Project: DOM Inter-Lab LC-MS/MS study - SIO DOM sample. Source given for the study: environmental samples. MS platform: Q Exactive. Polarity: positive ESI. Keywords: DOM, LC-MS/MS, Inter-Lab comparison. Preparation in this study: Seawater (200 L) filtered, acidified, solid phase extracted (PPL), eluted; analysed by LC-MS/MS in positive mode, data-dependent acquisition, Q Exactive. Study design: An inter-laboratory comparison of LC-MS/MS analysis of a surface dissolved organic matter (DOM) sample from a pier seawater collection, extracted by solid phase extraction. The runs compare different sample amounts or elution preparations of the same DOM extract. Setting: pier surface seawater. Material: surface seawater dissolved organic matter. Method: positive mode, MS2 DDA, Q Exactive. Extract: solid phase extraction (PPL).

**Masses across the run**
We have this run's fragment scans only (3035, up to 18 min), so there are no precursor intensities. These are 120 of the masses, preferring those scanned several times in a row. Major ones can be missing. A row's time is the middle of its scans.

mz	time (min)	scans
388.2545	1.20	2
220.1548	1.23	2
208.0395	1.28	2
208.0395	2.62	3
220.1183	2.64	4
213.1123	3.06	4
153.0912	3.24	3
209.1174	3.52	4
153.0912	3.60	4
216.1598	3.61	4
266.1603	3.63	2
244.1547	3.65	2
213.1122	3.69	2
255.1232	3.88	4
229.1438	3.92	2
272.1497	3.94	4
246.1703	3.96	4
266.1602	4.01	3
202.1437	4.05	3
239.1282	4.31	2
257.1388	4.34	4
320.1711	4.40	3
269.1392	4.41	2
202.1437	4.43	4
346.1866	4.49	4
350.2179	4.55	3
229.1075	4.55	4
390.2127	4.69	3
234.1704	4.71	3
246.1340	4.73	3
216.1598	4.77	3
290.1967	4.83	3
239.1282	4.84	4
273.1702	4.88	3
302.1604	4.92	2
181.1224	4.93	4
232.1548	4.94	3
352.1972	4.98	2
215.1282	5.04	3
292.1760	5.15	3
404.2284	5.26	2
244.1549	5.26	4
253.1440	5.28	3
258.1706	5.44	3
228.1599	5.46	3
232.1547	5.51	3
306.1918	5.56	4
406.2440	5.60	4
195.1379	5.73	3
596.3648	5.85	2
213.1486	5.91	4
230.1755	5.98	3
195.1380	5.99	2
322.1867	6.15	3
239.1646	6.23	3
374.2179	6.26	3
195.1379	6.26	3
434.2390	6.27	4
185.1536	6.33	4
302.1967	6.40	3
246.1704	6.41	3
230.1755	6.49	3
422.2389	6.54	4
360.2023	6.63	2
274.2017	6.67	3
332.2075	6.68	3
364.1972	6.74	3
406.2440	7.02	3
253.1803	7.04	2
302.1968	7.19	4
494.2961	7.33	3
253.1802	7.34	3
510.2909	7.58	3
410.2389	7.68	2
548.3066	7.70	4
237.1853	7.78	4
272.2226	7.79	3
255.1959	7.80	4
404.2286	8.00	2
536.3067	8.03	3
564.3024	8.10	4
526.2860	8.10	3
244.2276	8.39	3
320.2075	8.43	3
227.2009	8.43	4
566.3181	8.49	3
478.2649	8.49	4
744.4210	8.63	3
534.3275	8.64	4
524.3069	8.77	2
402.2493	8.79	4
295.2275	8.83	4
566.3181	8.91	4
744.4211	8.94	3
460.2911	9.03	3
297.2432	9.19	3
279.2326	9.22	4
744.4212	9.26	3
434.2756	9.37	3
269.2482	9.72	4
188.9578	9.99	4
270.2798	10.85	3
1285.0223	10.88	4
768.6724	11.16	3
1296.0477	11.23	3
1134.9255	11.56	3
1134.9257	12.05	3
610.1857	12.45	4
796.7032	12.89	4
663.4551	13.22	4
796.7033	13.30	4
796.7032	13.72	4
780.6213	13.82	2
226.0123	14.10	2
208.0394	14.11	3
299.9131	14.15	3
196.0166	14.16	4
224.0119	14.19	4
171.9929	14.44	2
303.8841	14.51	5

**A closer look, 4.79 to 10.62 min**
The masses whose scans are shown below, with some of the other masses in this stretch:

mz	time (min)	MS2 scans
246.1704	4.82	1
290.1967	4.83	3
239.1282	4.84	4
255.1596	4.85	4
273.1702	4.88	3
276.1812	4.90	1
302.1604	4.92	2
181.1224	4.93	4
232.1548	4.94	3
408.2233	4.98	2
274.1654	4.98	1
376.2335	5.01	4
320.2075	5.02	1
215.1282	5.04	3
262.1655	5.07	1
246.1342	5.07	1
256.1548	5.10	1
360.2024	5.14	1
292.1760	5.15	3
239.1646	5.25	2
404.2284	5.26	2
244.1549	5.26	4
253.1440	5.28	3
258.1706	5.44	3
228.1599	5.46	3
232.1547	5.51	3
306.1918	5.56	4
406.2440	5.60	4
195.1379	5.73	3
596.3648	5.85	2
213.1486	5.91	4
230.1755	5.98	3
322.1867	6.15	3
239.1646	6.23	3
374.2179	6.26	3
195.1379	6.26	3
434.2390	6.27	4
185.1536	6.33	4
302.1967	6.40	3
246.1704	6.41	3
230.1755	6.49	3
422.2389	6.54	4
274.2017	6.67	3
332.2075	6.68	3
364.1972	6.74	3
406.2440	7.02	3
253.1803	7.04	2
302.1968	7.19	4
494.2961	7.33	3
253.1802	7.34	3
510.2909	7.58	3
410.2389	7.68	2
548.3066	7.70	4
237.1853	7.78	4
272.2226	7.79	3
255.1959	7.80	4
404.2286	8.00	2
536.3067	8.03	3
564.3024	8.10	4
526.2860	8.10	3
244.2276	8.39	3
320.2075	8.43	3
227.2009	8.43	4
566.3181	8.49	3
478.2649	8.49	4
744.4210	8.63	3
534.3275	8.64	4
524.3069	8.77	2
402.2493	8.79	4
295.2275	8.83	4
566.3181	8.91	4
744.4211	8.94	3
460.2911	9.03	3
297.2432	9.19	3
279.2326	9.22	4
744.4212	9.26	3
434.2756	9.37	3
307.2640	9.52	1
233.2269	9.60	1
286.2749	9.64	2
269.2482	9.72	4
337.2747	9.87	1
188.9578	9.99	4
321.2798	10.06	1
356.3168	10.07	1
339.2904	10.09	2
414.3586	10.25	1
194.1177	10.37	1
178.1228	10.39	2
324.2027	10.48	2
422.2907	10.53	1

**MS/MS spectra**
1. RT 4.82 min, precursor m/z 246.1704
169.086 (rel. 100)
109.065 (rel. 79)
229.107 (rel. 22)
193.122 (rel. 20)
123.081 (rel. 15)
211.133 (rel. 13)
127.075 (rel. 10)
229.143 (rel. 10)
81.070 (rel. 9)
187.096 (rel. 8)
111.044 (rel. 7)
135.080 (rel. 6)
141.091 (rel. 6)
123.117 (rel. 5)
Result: Ion formula C12H24NO4+; adduct and structure open. (p = 1.00).
Fragment ions:
81.070 C6H9+
109.065 C7H9O+
111.044 C6H7O2+
135.080 C9H11O+
187.096 C9H15O4+
193.122 C12H17O2+
211.133 C12H19O3+
229.143 C12H21O4+

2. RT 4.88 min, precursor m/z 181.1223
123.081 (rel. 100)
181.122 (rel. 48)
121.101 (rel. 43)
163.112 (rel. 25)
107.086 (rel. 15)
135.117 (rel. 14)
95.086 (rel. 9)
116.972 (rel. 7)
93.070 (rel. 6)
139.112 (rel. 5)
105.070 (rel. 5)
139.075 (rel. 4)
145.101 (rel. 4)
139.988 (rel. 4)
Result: Ion formula C11H17O2+; adduct and structure open. May be an in-source fragment. (p = 1.00).
Fragment ions:
93.070 C7H9+
95.086 C7H11+
105.070 C8H9+
107.086 C8H11+
135.117 C10H15+
139.112 C9H15O+
145.101 C11H13+
163.112 C11H15O+
181.122 C11H17O2+ (precursor)

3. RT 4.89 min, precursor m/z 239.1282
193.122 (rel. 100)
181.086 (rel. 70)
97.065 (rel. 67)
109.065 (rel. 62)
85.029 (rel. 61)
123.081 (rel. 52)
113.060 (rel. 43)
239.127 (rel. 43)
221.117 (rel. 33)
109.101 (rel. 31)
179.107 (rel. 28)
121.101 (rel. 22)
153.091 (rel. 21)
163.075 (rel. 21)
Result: Ion formula C13H19O4+; adduct and structure open. (p = 0.99).
Fragment ions:
85.029 C4H5O2+
97.065 C6H9O+
109.065 C7H9O+
109.101 C8H13+
113.060 C6H9O2+
153.091 C9H13O2+
163.075 C10H11O2+
179.107 C11H15O2+
181.086 C10H13O3+
193.122 C12H17O2+
221.117 C13H17O3+
239.127 C13H19O4+ (precursor)

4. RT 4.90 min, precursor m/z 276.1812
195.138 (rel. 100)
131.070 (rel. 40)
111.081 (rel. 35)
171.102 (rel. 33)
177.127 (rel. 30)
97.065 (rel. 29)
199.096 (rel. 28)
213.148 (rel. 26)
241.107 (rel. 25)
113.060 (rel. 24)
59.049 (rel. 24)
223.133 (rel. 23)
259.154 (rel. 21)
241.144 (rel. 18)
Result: Ion formula C13H26NO5+; adduct and structure open. (p = 1.00).
Fragment ions:
59.049 C3H7O+
97.065 C6H9O+
111.081 C7H11O+
113.060 C6H9O2+
131.070 C6H11O3+
171.102 C9H15O3+
177.127 C12H17O+
195.138 C12H19O2+
199.096 C10H15O4+
213.148 C12H21O3+
223.133 C13H19O3+
241.144 C13H21O4+
259.154 C13H23O5+

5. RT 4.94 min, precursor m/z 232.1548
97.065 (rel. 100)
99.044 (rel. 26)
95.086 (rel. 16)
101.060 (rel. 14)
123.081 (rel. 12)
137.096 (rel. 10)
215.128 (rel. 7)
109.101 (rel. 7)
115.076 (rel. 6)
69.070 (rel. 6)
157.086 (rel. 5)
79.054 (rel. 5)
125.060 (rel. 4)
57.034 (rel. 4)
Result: Ion formula C11H22NO4+; adduct and structure open. (p = 1.00).
Fragment ions:
57.034 C3H5O+
69.070 C5H9+
79.054 C6H7+
95.086 C7H11+
97.065 C6H9O+
99.044 C5H7O2+
101.060 C5H9O2+
109.101 C8H13+
115.076 C6H11O2+
157.086 C8H13O3+
215.128 C11H19O4+

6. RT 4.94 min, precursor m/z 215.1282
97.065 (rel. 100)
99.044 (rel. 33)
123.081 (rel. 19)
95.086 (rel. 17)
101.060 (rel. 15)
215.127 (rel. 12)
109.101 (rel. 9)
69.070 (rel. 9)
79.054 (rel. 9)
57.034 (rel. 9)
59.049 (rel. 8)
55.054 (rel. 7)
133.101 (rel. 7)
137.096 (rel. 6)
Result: Ion formula C11H19O4+; adduct and structure open. (p = 0.96).
Fragment ions:
55.054 C4H7+
57.034 C3H5O+
59.049 C3H7O+
69.070 C5H9+
79.054 C6H7+
95.086 C7H11+
97.065 C6H9O+
99.044 C5H7O2+
101.060 C5H9O2+
109.101 C8H13+
133.101 C10H13+
215.127 C11H19O4+ (precursor)

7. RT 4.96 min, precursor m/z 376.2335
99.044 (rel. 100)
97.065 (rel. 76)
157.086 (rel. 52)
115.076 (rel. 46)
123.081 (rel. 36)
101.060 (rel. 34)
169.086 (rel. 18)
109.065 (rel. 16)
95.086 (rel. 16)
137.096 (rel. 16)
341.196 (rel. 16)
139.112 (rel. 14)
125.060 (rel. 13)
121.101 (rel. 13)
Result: Ion C18H34NO7+, likely [M+NH4]+ of C18H30O7; structure open. (p = 0.97).
Fragment ions:
95.086 C7H11+
97.065 C6H9O+
99.044 C5H7O2+
101.060 C5H9O2+
109.065 C7H9O+
115.076 C6H11O2+
139.112 C9H15O+
157.086 C8H13O3+
341.196 C18H29O6+

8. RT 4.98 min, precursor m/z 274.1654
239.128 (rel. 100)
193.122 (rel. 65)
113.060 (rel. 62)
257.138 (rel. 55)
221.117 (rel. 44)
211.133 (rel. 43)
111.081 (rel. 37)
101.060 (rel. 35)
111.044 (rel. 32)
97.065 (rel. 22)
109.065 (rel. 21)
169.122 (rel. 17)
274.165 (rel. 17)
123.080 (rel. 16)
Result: Ion formula C13H24NO5+; adduct and structure open. (p = 1.00).
Fragment ions:
97.065 C6H9O+
101.060 C5H9O2+
109.065 C7H9O+
111.044 C6H7O2+
111.081 C7H11O+
113.060 C6H9O2+
169.122 C10H17O2+
193.122 C12H17O2+
211.133 C12H19O3+
221.117 C13H17O3+
239.128 C13H19O4+
257.138 C13H21O5+
274.165 C13H24NO5+ (precursor)

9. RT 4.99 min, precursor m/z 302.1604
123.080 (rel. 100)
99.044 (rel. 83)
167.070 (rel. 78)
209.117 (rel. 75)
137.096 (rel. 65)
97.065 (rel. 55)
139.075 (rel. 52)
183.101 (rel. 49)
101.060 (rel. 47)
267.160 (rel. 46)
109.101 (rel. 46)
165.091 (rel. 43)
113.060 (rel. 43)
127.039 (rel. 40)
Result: Ion formula C14H24NO6+; adduct and structure open. (p = 0.99).
Fragment ions:
97.065 C6H9O+
99.044 C5H7O2+
101.060 C5H9O2+
109.101 C8H13+
113.060 C6H9O2+
127.039 C6H7O3+
165.091 C10H13O2+
167.070 C9H11O3+
183.101 C10H15O3+
209.117 C12H17O3+

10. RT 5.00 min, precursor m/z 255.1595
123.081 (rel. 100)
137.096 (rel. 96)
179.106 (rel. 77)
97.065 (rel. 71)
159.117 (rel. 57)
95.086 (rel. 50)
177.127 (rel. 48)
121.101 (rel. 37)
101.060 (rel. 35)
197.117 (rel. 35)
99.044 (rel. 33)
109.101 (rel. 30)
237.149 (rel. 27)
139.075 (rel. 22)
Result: Ion formula C14H23O4+; adduct and structure open. (p = 1.00).
Fragment ions:
95.086 C7H11+
97.065 C6H9O+
99.044 C5H7O2+
101.060 C5H9O2+
109.101 C8H13+
159.117 C12H15+
177.127 C12H17O+
179.106 C11H15O2+
197.117 C11H17O3+
237.149 C14H21O3+

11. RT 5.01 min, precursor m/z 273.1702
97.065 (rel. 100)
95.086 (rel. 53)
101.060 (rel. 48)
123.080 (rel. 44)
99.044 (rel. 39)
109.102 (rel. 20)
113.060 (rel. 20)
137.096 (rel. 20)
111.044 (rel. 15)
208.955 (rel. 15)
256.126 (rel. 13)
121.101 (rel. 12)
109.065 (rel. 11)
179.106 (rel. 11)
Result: Ion formula C14H25O5+; adduct and structure open. (p = 0.95).
Fragment ions:
95.086 C7H11+
97.065 C6H9O+
99.044 C5H7O2+
101.060 C5H9O2+
109.065 C7H9O+
109.102 C8H13+
111.044 C6H7O2+
113.060 C6H9O2+
179.106 C11H15O2+

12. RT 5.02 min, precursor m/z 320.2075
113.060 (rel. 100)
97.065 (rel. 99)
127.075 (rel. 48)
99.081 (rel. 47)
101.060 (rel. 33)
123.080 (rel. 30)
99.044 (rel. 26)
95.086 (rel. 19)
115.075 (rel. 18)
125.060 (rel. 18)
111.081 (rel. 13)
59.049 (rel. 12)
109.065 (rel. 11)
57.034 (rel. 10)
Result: Ion C15H30NO6+, likely [M+NH4]+ of C15H26O6; structure open. (p = 0.97).
Fragment ions:
57.034 C3H5O+
59.049 C3H7O+
95.086 C7H11+
97.065 C6H9O+
99.044 C5H7O2+
99.081 C6H11O+
101.060 C5H9O2+
109.065 C7H9O+
111.081 C7H11O+
113.060 C6H9O2+
115.075 C6H11O2+
Possible structures for C15H26O6 [M+NH4]+ (probability):
CC1(C)OCC(C2OC(C)(C)OC2C2COC(C)(C)O2)O1, p=0.11
none of these, p=0.89

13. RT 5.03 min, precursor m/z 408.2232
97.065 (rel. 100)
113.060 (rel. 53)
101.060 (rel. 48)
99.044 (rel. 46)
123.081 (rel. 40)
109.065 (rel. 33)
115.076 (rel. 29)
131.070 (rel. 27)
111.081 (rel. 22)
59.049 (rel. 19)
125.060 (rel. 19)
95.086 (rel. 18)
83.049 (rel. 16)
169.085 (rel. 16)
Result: Ion C18H34NO9+, likely [M+NH4]+ of C18H30O9; structure open. (p = 0.98).
Fragment ions:
59.049 C3H7O+
83.049 C5H7O+
95.086 C7H11+
97.065 C6H9O+
99.044 C5H7O2+
101.060 C5H9O2+
109.065 C7H9O+
111.081 C7H11O+
113.060 C6H9O2+
115.076 C6H11O2+
131.070 C6H11O3+

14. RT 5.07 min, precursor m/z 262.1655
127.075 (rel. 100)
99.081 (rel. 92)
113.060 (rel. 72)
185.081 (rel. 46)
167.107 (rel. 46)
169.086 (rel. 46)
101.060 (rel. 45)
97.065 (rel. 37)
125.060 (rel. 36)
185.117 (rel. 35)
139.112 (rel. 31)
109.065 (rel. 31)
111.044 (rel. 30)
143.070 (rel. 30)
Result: Ion C12H24NO5+, likely [M+NH4]+ of C12H20O5; structure open. (p = 0.95).
Fragment ions:
97.065 C6H9O+
99.081 C6H11O+
101.060 C5H9O2+
109.065 C7H9O+
111.044 C6H7O2+
113.060 C6H9O2+
139.112 C9H15O+
143.070 C7H11O3+
167.107 C10H15O2+
185.081 C9H13O4+
185.117 C10H17O3+

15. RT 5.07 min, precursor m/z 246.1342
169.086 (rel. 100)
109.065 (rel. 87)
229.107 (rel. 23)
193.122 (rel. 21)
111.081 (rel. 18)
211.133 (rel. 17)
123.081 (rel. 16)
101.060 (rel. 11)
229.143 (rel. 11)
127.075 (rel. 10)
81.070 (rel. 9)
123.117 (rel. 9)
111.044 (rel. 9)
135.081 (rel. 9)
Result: Ion C11H20NO5+, likely [M+NH4]+ of C11H16O5; structure open. (p = 0.96).
Fragment ions:
81.070 C6H9+
101.060 C5H9O2+
109.065 C7H9O+
111.044 C6H7O2+
111.081 C7H11O+
135.081 C9H11O+
229.107 C11H17O5+

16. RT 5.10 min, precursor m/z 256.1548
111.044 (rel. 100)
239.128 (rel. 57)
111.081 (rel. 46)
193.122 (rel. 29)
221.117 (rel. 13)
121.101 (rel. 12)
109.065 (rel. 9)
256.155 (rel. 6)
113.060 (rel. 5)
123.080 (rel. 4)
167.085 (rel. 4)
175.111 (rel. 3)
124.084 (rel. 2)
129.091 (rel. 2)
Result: Ion C13H22NO4+, likely [M+NH4]+ of C13H18O4; structure open. (p = 0.98).
Fragment ions:
109.065 C7H9O+
111.044 C6H7O2+
111.081 C7H11O+
113.060 C6H9O2+
193.122 C12H17O2+
221.117 C13H17O3+
239.128 C13H19O4+
256.155 C13H22NO4+ (precursor)

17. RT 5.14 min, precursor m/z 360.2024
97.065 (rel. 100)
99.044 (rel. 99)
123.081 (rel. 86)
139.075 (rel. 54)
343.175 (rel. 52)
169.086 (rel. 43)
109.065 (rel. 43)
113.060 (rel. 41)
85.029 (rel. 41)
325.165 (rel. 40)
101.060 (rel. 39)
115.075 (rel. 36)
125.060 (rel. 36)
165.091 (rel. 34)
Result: Ion formula C17H30NO7+; adduct and structure open. (p = 0.97).
Fragment ions:
85.029 C4H5O2+
97.065 C6H9O+
99.044 C5H7O2+
101.060 C5H9O2+
109.065 C7H9O+
113.060 C6H9O2+
115.075 C6H11O2+
165.091 C10H13O2+
325.165 C17H25O6+
343.175 C17H27O7+

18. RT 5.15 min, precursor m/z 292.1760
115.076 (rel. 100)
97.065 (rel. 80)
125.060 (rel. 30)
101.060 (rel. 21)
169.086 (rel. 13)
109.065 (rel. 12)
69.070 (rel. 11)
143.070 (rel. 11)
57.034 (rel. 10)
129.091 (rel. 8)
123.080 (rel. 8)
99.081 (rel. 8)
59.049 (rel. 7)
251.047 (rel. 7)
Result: Ion C13H26NO6+, likely [M+NH4]+ of C13H22O6; structure open. (p = 0.87).
Fragment ions:
57.034 C3H5O+
59.049 C3H7O+
69.070 C5H9+
97.065 C6H9O+
99.081 C6H11O+
101.060 C5H9O2+
109.065 C7H9O+
115.076 C6H11O2+
129.091 C7H13O2+
143.070 C7H11O3+

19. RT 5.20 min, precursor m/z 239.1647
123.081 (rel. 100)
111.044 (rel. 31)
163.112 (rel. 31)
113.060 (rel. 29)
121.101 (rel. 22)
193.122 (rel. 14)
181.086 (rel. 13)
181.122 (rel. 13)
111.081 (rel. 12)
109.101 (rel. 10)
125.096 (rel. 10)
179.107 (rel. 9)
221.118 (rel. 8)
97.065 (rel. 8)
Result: Ion formula C14H23O3+; adduct and structure open. (p = 1.00).
Fragment ions:
97.065 C6H9O+
109.101 C8H13+
111.044 C6H7O2+
111.081 C7H11O+
113.060 C6H9O2+
163.112 C11H15O+
179.107 C11H15O2+
181.086 C10H13O3+
181.122 C11H17O2+
193.122 C12H17O2+

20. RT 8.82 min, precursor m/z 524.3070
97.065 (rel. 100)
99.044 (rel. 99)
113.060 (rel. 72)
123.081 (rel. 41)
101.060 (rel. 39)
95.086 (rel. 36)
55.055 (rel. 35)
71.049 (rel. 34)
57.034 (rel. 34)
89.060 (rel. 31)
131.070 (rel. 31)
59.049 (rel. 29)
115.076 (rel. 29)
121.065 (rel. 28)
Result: Ion formula probably C25H42N5O7+. This spectrum alone may not be enough to confirm it. (p = 0.53).
Fragment ions:
55.055 C4H7+
57.034 C3H5O+
59.049 C3H7O+
71.049 C4H7O+
95.086 C7H11+
97.065 C6H9O+
99.044 C5H7O2+
101.060 C5H9O2+
113.060 C6H9O2+
115.076 C6H11O2+
121.065 C8H9O+
131.070 C6H11O3+
Possible structures for C25H41N5O7 [M+H]+ (probability):
CCC(C)C(NC(=O)C1CCCN1)C(=O)N1CCCC1C(=O)N1CCCC1C(=O)NC(C(=O)O)C(C)O (in silico), p=0.07
CC(C)CC(NC(=O)C1CCCN1)C(=O)N1CCCC1C(=O)N1CCCC1C(=O)NC(C(=O)O)C(C)O (in silico), p=0.04
none of these, p=0.89

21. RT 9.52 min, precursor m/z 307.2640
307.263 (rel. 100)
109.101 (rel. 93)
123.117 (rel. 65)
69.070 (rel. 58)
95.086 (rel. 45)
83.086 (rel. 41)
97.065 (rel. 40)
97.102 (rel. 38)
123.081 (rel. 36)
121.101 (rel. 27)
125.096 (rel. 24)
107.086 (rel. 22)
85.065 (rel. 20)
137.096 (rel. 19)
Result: Ion C20H35O2+, likely [M+H]+ of C20H34O2; structure open. (p = 0.74).
Fragment ions:
69.070 C5H9+
83.086 C6H11+
85.065 C5H9O+
95.086 C7H11+
97.065 C6H9O+
97.102 C7H13+
107.086 C8H11+
109.101 C8H13+
307.263 C20H35O2+ (precursor)

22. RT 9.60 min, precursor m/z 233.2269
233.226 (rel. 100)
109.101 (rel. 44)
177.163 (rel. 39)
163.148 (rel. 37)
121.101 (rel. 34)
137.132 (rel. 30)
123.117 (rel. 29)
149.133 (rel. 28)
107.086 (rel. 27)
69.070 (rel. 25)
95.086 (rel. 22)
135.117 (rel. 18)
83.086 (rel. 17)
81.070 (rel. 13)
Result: Ion formula C17H29+; adduct and structure open. (p = 1.00).
Fragment ions:
69.070 C5H9+
81.070 C6H9+
83.086 C6H11+
95.086 C7H11+
107.086 C8H11+
109.101 C8H13+
135.117 C10H15+
137.132 C10H17+
149.133 C11H17+
163.148 C12H19+
177.163 C13H21+
233.226 C17H29+ (precursor)

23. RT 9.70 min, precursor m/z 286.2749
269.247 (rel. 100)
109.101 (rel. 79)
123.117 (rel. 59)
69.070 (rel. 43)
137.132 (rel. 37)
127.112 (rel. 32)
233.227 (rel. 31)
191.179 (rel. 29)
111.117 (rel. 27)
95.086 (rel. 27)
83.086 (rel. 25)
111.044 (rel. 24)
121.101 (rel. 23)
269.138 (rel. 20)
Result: Ion C17H36NO2+, likely [M+NH4]+ of C17H32O2; structure open. (p = 0.93).
Fragment ions:
69.070 C5H9+
83.086 C6H11+
95.086 C7H11+
109.101 C8H13+
111.117 C8H15+
127.112 C8H15O+
137.132 C10H17+
191.179 C14H23+
233.227 C17H29+
269.247 C17H33O2+

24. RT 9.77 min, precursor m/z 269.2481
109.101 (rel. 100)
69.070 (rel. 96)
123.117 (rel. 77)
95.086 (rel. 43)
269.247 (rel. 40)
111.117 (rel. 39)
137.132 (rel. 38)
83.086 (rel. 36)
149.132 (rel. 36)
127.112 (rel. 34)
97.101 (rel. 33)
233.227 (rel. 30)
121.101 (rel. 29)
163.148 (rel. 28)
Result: Ion C17H33O2+, likely [M+H]+ of C17H32O2; structure open. (p = 0.86).
Fragment ions:
69.070 C5H9+
83.086 C6H11+
95.086 C7H11+
97.101 C7H13+
109.101 C8H13+
111.117 C8H15+
127.112 C8H15O+
137.132 C10H17+
233.227 C17H29+
269.247 C17H33O2+ (precursor)
Possible structures for C17H32O2 [M+H]+ (probability):
CC(O)CC1C(C)(O)CCC2C(C)(C)CCCC21C, p=0.16
none of these, p=0.84

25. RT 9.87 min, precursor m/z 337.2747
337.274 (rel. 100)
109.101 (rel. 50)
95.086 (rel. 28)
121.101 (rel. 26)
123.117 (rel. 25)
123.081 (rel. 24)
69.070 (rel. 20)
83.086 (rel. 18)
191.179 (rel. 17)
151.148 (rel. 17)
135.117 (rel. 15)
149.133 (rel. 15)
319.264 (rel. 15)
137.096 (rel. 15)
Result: Ion formula C21H37O3+; adduct and structure open. (p = 0.98).
Fragment ions:
69.070 C5H9+
83.086 C6H11+
95.086 C7H11+
109.101 C8H13+
135.117 C10H15+
149.133 C11H17+
151.148 C11H19+
191.179 C14H23+
319.264 C21H35O2+
337.274 C21H37O3+ (precursor)

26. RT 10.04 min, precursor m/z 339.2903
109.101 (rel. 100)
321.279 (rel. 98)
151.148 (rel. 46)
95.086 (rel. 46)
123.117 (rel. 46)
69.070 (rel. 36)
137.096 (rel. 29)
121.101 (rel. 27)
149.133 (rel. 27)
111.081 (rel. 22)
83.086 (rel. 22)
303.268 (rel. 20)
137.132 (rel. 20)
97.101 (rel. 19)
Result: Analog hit: FA 18:1 | [M+H]+ | delta +56.0262 | +C3H4O. (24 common, 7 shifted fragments) Ion C21H39O3+, neutral C21H38O3. The formula is firmer than the structure.
Fragment ions:
69.070 C5H9+
83.086 C6H11+
95.086 C7H11+
97.101 C7H13+
109.101 C8H13+
111.081 C7H11O+
137.132 C10H17+
149.133 C11H17+
151.148 C11H19+
303.268 C21H35O+
321.279 C21H37O2+

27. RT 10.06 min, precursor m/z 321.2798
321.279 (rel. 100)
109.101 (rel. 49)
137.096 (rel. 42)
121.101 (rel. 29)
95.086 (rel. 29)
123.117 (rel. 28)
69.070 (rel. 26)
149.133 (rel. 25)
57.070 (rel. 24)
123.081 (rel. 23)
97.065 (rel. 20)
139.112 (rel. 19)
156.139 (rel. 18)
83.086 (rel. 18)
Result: Comes out with scan 26, and the two masses fit one molecule, C21H38O3, as [M+H]+ there and [M+H-H2O]+ here. The ion is then C21H37O2+.
Fragment ions:
57.070 C4H9+
69.070 C5H9+
83.086 C6H11+
95.086 C7H11+
97.065 C6H9O+
109.101 C8H13+
139.112 C9H15O+
149.133 C11H17+
321.279 C21H37O2+ (precursor)

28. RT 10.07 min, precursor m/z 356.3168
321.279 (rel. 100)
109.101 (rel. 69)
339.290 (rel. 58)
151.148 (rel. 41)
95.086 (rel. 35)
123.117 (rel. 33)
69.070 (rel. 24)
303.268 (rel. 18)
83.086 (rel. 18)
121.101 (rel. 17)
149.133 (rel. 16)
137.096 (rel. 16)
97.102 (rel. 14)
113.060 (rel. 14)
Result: Appears at about the same time as scan 26, and together they fit one molecule, C21H38O3, as [M+H]+ there and [M+NH4]+ here. That would make the ion C21H42NO3+.
Fragment ions:
69.070 C5H9+
83.086 C6H11+
95.086 C7H11+
97.102 C7H13+
109.101 C8H13+
113.060 C6H9O2+
149.133 C11H17+
151.148 C11H19+
303.268 C21H35O+
321.279 C21H37O2+
339.290 C21H39O3+

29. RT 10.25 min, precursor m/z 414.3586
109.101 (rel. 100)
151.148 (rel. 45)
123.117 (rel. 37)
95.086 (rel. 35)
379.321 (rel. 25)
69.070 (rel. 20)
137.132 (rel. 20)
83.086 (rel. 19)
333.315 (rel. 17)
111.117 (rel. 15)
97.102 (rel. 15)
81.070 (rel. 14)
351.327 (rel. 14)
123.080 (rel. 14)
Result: Ion formula C24H48NO4+; adduct and structure open. (p = 1.00).
Fragment ions:
69.070 C5H9+
81.070 C6H9+
83.086 C6H11+
95.086 C7H11+
97.102 C7H13+
109.101 C8H13+
111.117 C8H15+
137.132 C10H17+
151.148 C11H19+
333.315 C23H41O+
351.327 C23H43O2+
379.321 C24H43O3+

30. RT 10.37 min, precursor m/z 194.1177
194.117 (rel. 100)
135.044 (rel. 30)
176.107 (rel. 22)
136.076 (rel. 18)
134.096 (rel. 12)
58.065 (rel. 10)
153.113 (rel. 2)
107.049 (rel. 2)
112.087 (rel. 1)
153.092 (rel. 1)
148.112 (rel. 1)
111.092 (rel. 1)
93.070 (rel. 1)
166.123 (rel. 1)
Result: Ion C11H16NO2+, likely [M+H]+ of C11H15NO2; structure open. (p = 0.72).
Fragment ions:
58.065 C3H8N+
107.049 C7H7O+
134.096 C9H12N+
135.044 C8H7O2+
136.076 C8H10NO+
148.112 C10H14N+
153.092 C9H13O2+
176.107 C11H14NO+
194.117 C11H16NO2+ (precursor)

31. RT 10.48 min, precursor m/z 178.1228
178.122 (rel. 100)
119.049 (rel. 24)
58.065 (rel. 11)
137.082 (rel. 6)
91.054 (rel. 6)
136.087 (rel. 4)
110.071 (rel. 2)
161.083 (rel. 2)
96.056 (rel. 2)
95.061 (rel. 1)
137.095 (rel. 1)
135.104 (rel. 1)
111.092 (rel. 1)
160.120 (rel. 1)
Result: Ion formula C11H16NO+; adduct and structure open. (p = 1.00).
Fragment ions:
58.065 C3H8N+
91.054 C7H7+
119.049 C8H7O+
178.122 C11H16NO+ (precursor)
Possible structures for C11H16NO [M]+ (probability):
trimethyl(phenacyl)azanium, C[N+](C)(C)CC(=O)c1ccccc1, p=0.45
(4-formylphenyl)methyl-trimethylazanium, C[N+](C)(C)Cc1ccc(C=O)cc1, p=0.07
trimethyl-(2-oxo-1-phenylethyl)azanium, C[N+](C)(C)C(C=O)c1ccccc1, p=0.04
none of these, p=0.44

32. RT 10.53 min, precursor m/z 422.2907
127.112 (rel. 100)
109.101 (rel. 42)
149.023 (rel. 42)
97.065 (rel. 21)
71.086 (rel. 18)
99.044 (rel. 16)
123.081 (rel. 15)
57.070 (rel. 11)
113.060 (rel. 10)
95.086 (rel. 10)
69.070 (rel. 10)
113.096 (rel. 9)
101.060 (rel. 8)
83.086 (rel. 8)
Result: Ion formula probably C24H40NO5+. (p = 0.74).
Fragment ions:
57.070 C4H9+
69.070 C5H9+
71.086 C5H11+
83.086 C6H11+
95.086 C7H11+
97.065 C6H9O+
99.044 C5H7O2+
101.060 C5H9O2+
109.101 C8H13+
113.060 C6H9O2+
113.096 C7H13O+
127.112 C8H15O+
149.023 C8H5O3+

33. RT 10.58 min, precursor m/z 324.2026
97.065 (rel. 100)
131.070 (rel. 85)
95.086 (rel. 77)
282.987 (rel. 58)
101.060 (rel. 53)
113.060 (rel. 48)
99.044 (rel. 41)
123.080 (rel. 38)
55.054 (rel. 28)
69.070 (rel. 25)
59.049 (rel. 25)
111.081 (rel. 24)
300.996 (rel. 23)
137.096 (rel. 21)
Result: Ion C14H30NO7+, likely [M+NH4]+ of C14H26O7; structure open. (p = 0.90).
Fragment ions:
55.054 C4H7+
59.049 C3H7O+
69.070 C5H9+
95.086 C7H11+
97.065 C6H9O+
99.044 C5H7O2+
101.060 C5H9O2+
111.081 C7H11O+
113.060 C6H9O2+
131.070 C6H11O3+

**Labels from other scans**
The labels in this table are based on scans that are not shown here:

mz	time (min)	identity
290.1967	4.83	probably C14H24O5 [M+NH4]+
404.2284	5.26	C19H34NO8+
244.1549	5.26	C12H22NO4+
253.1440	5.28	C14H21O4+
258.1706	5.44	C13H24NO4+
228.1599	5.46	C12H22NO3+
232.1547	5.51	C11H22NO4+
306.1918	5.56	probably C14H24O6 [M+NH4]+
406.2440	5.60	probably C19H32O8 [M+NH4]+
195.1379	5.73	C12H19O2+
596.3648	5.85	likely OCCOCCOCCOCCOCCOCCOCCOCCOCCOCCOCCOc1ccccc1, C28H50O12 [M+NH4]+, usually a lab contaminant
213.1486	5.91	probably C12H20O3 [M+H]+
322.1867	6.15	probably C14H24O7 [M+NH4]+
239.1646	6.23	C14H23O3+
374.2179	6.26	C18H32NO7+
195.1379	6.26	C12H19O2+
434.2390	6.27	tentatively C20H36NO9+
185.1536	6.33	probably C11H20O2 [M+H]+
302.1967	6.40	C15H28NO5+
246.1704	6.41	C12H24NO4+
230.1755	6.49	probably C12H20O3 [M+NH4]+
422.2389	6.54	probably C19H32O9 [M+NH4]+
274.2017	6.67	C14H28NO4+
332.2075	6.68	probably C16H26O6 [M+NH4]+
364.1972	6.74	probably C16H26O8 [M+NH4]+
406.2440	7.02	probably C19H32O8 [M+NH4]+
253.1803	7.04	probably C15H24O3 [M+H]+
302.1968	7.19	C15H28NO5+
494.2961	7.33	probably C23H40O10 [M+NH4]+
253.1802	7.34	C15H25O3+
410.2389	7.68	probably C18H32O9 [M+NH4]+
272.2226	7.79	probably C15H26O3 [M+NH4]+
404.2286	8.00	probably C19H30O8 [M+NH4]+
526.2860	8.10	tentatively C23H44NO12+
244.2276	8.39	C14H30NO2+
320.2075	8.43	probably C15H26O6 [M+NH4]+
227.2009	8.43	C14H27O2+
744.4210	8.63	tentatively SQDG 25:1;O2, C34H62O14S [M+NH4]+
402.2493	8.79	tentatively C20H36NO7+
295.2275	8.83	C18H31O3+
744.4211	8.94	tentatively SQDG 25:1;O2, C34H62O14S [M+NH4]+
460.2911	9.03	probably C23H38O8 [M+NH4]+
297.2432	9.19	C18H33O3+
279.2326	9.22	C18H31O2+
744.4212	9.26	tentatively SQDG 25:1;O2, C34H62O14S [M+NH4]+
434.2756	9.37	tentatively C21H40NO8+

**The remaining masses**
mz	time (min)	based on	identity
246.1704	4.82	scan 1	C12H24NO4+
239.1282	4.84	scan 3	C13H19O4+
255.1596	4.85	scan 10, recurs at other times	C14H23O4+ (perhaps background, or a peak's tail)
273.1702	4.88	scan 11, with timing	probably [M+H]+ of the molecule that gives 290.1967 (C14H24O5)
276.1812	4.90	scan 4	C13H26NO5+
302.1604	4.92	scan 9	C14H24NO6+
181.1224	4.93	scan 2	C11H17O2+
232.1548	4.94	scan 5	C11H22NO4+
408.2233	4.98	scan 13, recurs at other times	probably C18H30O9 [M+NH4]+ (perhaps background, or a peak's tail)
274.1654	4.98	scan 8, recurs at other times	C13H24NO5+ (perhaps background, or a peak's tail)
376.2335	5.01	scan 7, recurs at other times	probably C18H30O7 [M+NH4]+ (perhaps background, or a peak's tail)
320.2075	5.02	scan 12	probably C15H26O6 [M+NH4]+
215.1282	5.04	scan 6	C11H19O4+
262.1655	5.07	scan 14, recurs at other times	probably C12H20O5 [M+NH4]+ (perhaps background, or a peak's tail)
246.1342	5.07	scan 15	probably C11H16O5 [M+NH4]+
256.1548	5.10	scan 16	probably C13H18O4 [M+NH4]+
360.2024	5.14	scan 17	C17H30NO7+
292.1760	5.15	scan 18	probably C13H22O6 [M+NH4]+
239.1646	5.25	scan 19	C14H23O3+
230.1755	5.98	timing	probably [M+NH4]+ of the molecule that gives 213.1486 (C12H20O3)
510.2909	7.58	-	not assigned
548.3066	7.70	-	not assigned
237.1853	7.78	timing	probably [M+H-H2O]+ of the molecule that gives 272.2226 (C15H26O3)
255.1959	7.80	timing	probably [M+H]+ of the molecule that gives 272.2226 (C15H26O3)
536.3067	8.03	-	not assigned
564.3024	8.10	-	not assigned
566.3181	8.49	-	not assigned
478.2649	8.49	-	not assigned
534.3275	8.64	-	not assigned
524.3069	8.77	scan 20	tentatively C25H42N5O7+
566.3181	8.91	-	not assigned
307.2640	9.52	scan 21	probably C20H34O2 [M+H]+
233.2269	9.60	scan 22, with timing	probably [M+H-2H2O]+ of the molecule that gives 286.2749 (C17H32O2)
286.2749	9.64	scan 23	probably C17H32O2 [M+NH4]+
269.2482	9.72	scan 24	probably C17H32O2 [M+H]+
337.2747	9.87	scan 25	C21H37O3+
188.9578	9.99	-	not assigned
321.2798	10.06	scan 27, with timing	probably [M+H-H2O]+ of the molecule that gives 339.2904 (C21H38O3)
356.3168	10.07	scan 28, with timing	probably [M+NH4]+ of the molecule that gives 339.2904 (C21H38O3)
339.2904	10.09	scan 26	probably C21H38O3 [M+H]+
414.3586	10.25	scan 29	C24H48NO4+
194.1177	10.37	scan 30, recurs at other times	probably C11H15NO2 [M+H]+ (perhaps background, or a peak's tail)
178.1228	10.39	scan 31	C11H16NO+
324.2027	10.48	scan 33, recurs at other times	probably C14H26O7 [M+NH4]+ (perhaps background, or a peak's tail)
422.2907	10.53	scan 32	tentatively C24H40NO5+

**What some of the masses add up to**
- At 4.83 min, 2 masses probably come from one molecule, C14H24O5: 290.1967 [M+NH4]+ and 273.1702 [M+H]+.
- At 5.91 min, 2 masses probably come from one molecule, C12H20O3: 213.1486 [M+H]+ and 230.1755 [M+NH4]+.
- At 7.79 min, 3 masses probably come from one molecule, C15H26O3: 272.2226 [M+NH4]+, 255.1959 [M+H]+ and 237.1853 [M+H-H2O]+.
- At 9.64 min, 2 masses probably come from one molecule, C17H32O2: 286.2749 [M+NH4]+ and 233.2269 [M+H-2H2O]+.
- At 10.09 min, 3 masses probably come from one molecule, C21H38O3: 339.2904 [M+H]+, 356.3168 [M+NH4]+ and 321.2798 [M+H-H2O]+.